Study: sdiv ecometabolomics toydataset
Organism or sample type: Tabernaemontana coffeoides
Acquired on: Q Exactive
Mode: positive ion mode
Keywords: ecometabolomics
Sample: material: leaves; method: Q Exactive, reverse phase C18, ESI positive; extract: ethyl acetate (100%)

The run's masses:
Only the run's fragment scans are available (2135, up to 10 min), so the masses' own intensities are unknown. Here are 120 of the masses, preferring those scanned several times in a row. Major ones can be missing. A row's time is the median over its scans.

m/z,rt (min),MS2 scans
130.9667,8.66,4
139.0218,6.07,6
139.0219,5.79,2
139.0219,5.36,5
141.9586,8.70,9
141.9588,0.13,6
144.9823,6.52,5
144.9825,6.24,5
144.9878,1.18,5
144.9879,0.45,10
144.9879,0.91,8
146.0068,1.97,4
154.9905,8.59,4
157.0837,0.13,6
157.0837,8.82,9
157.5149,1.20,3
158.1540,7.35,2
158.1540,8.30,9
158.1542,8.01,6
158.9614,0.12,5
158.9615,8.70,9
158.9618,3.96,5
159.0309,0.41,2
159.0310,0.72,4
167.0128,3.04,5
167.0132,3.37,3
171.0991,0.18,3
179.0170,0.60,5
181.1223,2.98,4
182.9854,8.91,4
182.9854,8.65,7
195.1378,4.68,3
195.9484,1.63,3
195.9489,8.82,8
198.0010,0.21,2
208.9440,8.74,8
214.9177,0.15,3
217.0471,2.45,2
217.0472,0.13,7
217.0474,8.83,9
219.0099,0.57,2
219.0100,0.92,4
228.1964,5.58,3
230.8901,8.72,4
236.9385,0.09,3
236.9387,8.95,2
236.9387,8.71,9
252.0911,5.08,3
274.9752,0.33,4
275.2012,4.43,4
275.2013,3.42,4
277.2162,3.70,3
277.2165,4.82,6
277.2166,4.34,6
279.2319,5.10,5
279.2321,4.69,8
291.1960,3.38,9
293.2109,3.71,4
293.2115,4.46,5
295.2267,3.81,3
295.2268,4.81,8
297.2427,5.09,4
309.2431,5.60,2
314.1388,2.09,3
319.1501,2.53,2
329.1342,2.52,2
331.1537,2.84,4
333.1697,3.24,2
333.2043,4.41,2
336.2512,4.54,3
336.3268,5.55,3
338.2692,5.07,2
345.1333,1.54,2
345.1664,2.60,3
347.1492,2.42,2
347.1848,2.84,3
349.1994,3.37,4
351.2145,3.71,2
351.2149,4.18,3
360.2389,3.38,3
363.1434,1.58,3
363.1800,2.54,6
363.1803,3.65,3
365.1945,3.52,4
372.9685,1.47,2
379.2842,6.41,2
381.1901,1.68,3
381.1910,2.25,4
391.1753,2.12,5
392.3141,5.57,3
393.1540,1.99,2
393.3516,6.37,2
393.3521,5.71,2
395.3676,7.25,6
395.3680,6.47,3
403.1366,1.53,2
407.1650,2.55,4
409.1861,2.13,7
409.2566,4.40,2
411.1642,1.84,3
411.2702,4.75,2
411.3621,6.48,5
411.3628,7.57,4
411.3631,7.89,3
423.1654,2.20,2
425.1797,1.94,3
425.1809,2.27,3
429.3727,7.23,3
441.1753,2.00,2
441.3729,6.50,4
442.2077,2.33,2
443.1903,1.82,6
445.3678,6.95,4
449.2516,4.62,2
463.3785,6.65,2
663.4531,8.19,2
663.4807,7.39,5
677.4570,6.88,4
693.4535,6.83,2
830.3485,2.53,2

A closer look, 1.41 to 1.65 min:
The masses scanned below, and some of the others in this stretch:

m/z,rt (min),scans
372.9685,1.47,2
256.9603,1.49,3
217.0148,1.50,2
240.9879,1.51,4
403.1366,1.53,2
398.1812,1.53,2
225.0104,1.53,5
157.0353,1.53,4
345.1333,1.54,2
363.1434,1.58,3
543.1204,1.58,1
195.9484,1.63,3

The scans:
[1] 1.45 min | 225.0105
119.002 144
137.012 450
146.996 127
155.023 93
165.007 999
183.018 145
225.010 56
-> Best ion formula, uncertain: C7H10KN2O2S+. Confidence 0.85.
Assigned peaks:
119.002 = C4H4KN2+ (C3H6O2S lost)
137.012 = C4H6KN2O+ (C3H4OS lost)
146.996 = C5H4KN2O+ (C2H6OS lost)
155.023 = C4H8KN2O2+ (C3H2S lost)
165.007 = C5H6KN2O2+ (C2H4S lost)
225.010 = precursor

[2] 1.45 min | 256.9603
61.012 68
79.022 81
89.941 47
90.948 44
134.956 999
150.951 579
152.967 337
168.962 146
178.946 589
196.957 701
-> Likely inorganic or metal-containing ion. Confidence 0.80.

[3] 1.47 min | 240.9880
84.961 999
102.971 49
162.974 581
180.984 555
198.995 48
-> Likely inorganic or metal-containing ion. Confidence 0.80.

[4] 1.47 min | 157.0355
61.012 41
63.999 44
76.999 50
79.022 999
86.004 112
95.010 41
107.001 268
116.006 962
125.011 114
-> The ion is C4H13O2S2+. Some main peaks are unassigned, so the spectrum may be mixed.

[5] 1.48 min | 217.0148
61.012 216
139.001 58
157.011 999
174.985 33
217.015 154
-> Best ion formula, uncertain: C6H10NaO5S+. This spectrum alone may not be enough to confirm it. Confidence 0.58.
Assigned peaks:
61.012 = C2H5S+ (C4H5NaO5 lost)
139.001 = C4H4NaO4+ (C2H6OS lost)
157.011 = C4H6NaO5+ (C2H4S lost)
217.015 = precursor

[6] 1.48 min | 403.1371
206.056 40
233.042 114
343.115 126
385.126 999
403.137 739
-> Best ion formula, uncertain: C19H24NaO8+. Confidence 0.85.
Assigned peaks:
233.042 = C10H10NaO5+ (C9H14O3 lost)
343.115 = C17H20NaO6+ (C2H4O2 lost)
385.126 = C19H22NaO7+ (H2O lost)
403.137 = precursor

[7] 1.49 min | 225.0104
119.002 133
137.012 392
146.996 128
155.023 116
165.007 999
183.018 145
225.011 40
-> Best ion formula, uncertain: C7H10KN2O2S+. Confidence 0.85.
Assigned peaks:
119.002 = C4H4KN2+ (C3H6O2S lost)
137.012 = C4H6KN2O+ (C3H4OS lost)
146.996 = C5H4KN2O+ (C2H6OS lost)
155.023 = C4H8KN2O2+ (C3H2S lost)
165.007 = C5H6KN2O2+ (C2H4S lost)
225.011 = precursor

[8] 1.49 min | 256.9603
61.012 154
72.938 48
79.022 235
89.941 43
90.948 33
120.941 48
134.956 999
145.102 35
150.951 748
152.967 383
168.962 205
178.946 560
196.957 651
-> Likely inorganic or metal-containing ion. Confidence 0.80.

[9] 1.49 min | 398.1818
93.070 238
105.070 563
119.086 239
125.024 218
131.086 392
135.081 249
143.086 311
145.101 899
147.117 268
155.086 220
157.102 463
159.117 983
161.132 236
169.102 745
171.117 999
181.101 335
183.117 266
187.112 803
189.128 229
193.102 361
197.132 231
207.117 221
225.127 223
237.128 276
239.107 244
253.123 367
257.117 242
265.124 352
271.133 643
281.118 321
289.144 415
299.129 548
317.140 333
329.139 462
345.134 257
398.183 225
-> Ion C19H28NO8+, likely [M+NH4]+ of C19H24O8; structure open. Confidence 0.95.
Assigned peaks:
93.070 = C7H9+
105.070 = C8H9+
119.086 = C9H11+
125.024 = C6H5O3+
131.086 = C10H11+
135.081 = C9H11O+
143.086 = C11H11+
145.101 = C11H13+
147.117 = C11H15+
155.086 = C12H11+
157.102 = C12H13+
159.117 = C12H15+
161.132 = C12H17+
169.102 = C13H13+
171.117 = C13H15+
181.101 = C14H13+
183.117 = C14H15+
187.112 = C13H15O+
189.128 = C13H17O+
193.102 = C15H13+
197.132 = C15H17+
207.117 = C16H15+
225.127 = C16H17O+
237.128 = C17H17O+
239.107 = C16H15O2+
253.123 = C17H17O2+
257.117 = C16H17O3+
265.124 = C18H17O2+
271.133 = C17H19O3+
281.118 = C18H17O3+
289.144 = C17H21O4+ (C2H7NO4 lost)
299.129 = C18H19O4+
317.140 = C18H21O5+
345.134 = C19H21O6+ (2 H2O + NH3 lost)
398.183 = precursor

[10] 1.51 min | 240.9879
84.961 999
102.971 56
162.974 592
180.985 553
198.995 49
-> Likely inorganic or metal-containing ion. Confidence 0.80.

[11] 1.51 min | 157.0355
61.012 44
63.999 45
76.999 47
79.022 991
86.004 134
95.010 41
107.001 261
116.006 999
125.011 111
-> The ion is C4H13O2S2+. Some main peaks are unassigned, so the spectrum may be mixed.

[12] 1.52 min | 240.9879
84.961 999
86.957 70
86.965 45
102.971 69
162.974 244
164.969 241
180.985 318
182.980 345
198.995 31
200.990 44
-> Likely inorganic or metal-containing ion. Confidence 0.80.

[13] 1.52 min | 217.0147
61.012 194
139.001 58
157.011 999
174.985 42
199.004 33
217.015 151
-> Best ion formula, uncertain: C6H10NaO5S+. This spectrum alone may not be enough to confirm it. Confidence 0.59.
Assigned peaks:
61.012 = C2H5S+ (C4H5NaO5 lost)
139.001 = C4H4NaO4+ (C2H6OS lost)
157.011 = C4H6NaO5+ (C2H4S lost)
217.015 = precursor

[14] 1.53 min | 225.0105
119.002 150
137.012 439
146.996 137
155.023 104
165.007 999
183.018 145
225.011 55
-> Best ion formula, uncertain: C7H10KN2O2S+. Confidence 0.85.
Assigned peaks:
119.002 = C4H4KN2+ (C3H6O2S lost)
137.012 = C4H6KN2O+ (C3H4OS lost)
146.996 = C5H4KN2O+ (C2H6OS lost)
155.023 = C4H8KN2O2+ (C3H2S lost)
165.007 = C5H6KN2O2+ (C2H4S lost)
225.011 = precursor

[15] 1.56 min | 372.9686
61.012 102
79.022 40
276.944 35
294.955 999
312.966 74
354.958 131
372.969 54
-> Likely inorganic or metal-containing ion. Confidence 0.80.

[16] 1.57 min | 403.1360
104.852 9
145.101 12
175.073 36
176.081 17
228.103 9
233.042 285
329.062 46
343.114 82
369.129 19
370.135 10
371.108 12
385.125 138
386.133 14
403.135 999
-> Appears at about the same time as scan 9, and the two masses fit one molecule, C19H24O8, as [M+NH4]+ there and [M+Na]+ here. The ion is then C19H24NaO8+.
Assigned peaks:
145.101 = C11H13+
175.073 = C9H12NaO2+
233.042 = C10H10NaO5+ (C9H14O3 lost)
329.062 = C15H14NaO7+ (C4H10O lost)
343.114 = C17H20NaO6+ (C2H4O2 lost)
385.125 = C19H22NaO7+ (H2O lost)
403.135 = precursor

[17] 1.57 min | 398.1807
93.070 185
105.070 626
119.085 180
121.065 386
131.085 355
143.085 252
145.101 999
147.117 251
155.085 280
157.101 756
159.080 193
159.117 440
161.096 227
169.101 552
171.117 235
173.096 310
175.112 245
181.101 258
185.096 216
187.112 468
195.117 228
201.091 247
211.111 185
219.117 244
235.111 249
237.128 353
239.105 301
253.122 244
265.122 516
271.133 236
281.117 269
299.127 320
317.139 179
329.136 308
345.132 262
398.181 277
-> Ion C19H28NO8+, likely [M+NH4]+ of C19H24O8; structure open. Confidence 0.95.
Assigned peaks:
93.070 = C7H9+
105.070 = C8H9+
119.085 = C9H11+
121.065 = C8H9O+
131.085 = C10H11+
143.085 = C11H11+
145.101 = C11H13+
147.117 = C11H15+
155.085 = C12H11+
157.101 = C12H13+
159.080 = C11H11O+
159.117 = C12H15+
161.096 = C11H13O+
169.101 = C13H13+
171.117 = C13H15+
173.096 = C12H13O+
175.112 = C12H15O+
181.101 = C14H13+
185.096 = C13H13O+
187.112 = C13H15O+
195.117 = C15H15+
201.091 = C13H13O2+ (C6H15NO6 lost)
211.111 = C15H15O+
219.117 = C17H15+
235.111 = C17H15O+
237.128 = C17H17O+
253.122 = C17H17O2+
265.122 = C18H17O2+
271.133 = C17H19O3+
281.117 = C18H17O3+
299.127 = C18H19O4+
317.139 = C18H21O5+
345.132 = C19H21O6+ (2 H2O + NH3 lost)
398.181 = precursor

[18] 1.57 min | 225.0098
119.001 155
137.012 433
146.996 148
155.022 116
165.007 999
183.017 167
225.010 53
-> Best ion formula, uncertain: C7H10KN2O2S+. Confidence 0.85.
Assigned peaks:
119.001 = C4H4KN2+ (C3H6O2S lost)
137.012 = C4H6KN2O+ (C3H4OS lost)
146.996 = C5H4KN2O+ (C2H6OS lost)
155.022 = C4H8KN2O2+ (C3H2S lost)
165.007 = C5H6KN2O2+ (C2H4S lost)
225.010 = precursor

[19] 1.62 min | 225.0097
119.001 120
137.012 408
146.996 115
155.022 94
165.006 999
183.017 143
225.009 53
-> Best ion formula, uncertain: C7H10KN2O2S+. Confidence 0.85.
Assigned peaks:
119.001 = C4H4KN2+ (C3H6O2S lost)
137.012 = C4H6KN2O+ (C3H4OS lost)
146.996 = C5H4KN2O+ (C2H6OS lost)
155.022 = C4H8KN2O2+ (C3H2S lost)
165.006 = C5H6KN2O2+ (C2H4S lost)
225.009 = precursor

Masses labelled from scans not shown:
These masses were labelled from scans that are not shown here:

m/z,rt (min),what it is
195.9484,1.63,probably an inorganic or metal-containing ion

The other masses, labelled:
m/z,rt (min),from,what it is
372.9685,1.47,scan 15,probably an inorganic or metal-containing ion
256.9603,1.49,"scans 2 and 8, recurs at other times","probably an inorganic or metal-containing ion (perhaps background, or a peak's tail)"
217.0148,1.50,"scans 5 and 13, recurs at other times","tentatively C6H10NaO5S+ (perhaps background, or a peak's tail)"
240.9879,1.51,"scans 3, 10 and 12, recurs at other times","probably an inorganic or metal-containing ion (perhaps background, or a peak's tail)"
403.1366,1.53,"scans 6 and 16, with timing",probably [M+Na]+ of the molecule that gives 398.1812 (C19H24O8)
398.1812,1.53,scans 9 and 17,probably C19H24O8 [M+NH4]+
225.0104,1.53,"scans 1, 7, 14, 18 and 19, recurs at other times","tentatively C7H10KN2O2S+ (perhaps background, or a peak's tail)"
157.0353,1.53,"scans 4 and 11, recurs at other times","probably C4H13O2S2+ (the spectrum may be mixed) (perhaps background, or a peak's tail)"
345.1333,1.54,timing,probably [M+H-2H2O]+ of the molecule that gives 398.1812 (C19H24O8)
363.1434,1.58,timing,probably [M+H-H2O]+ of the molecule that gives 398.1812 (C19H24O8)
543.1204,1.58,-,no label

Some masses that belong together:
- At 1.53 min, 4 masses probably come from one molecule, C19H24O8: 398.1812 [M+NH4]+, 403.1366 [M+Na]+, 363.1434 [M+H-H2O]+ and 345.1333 [M+H-2H2O]+.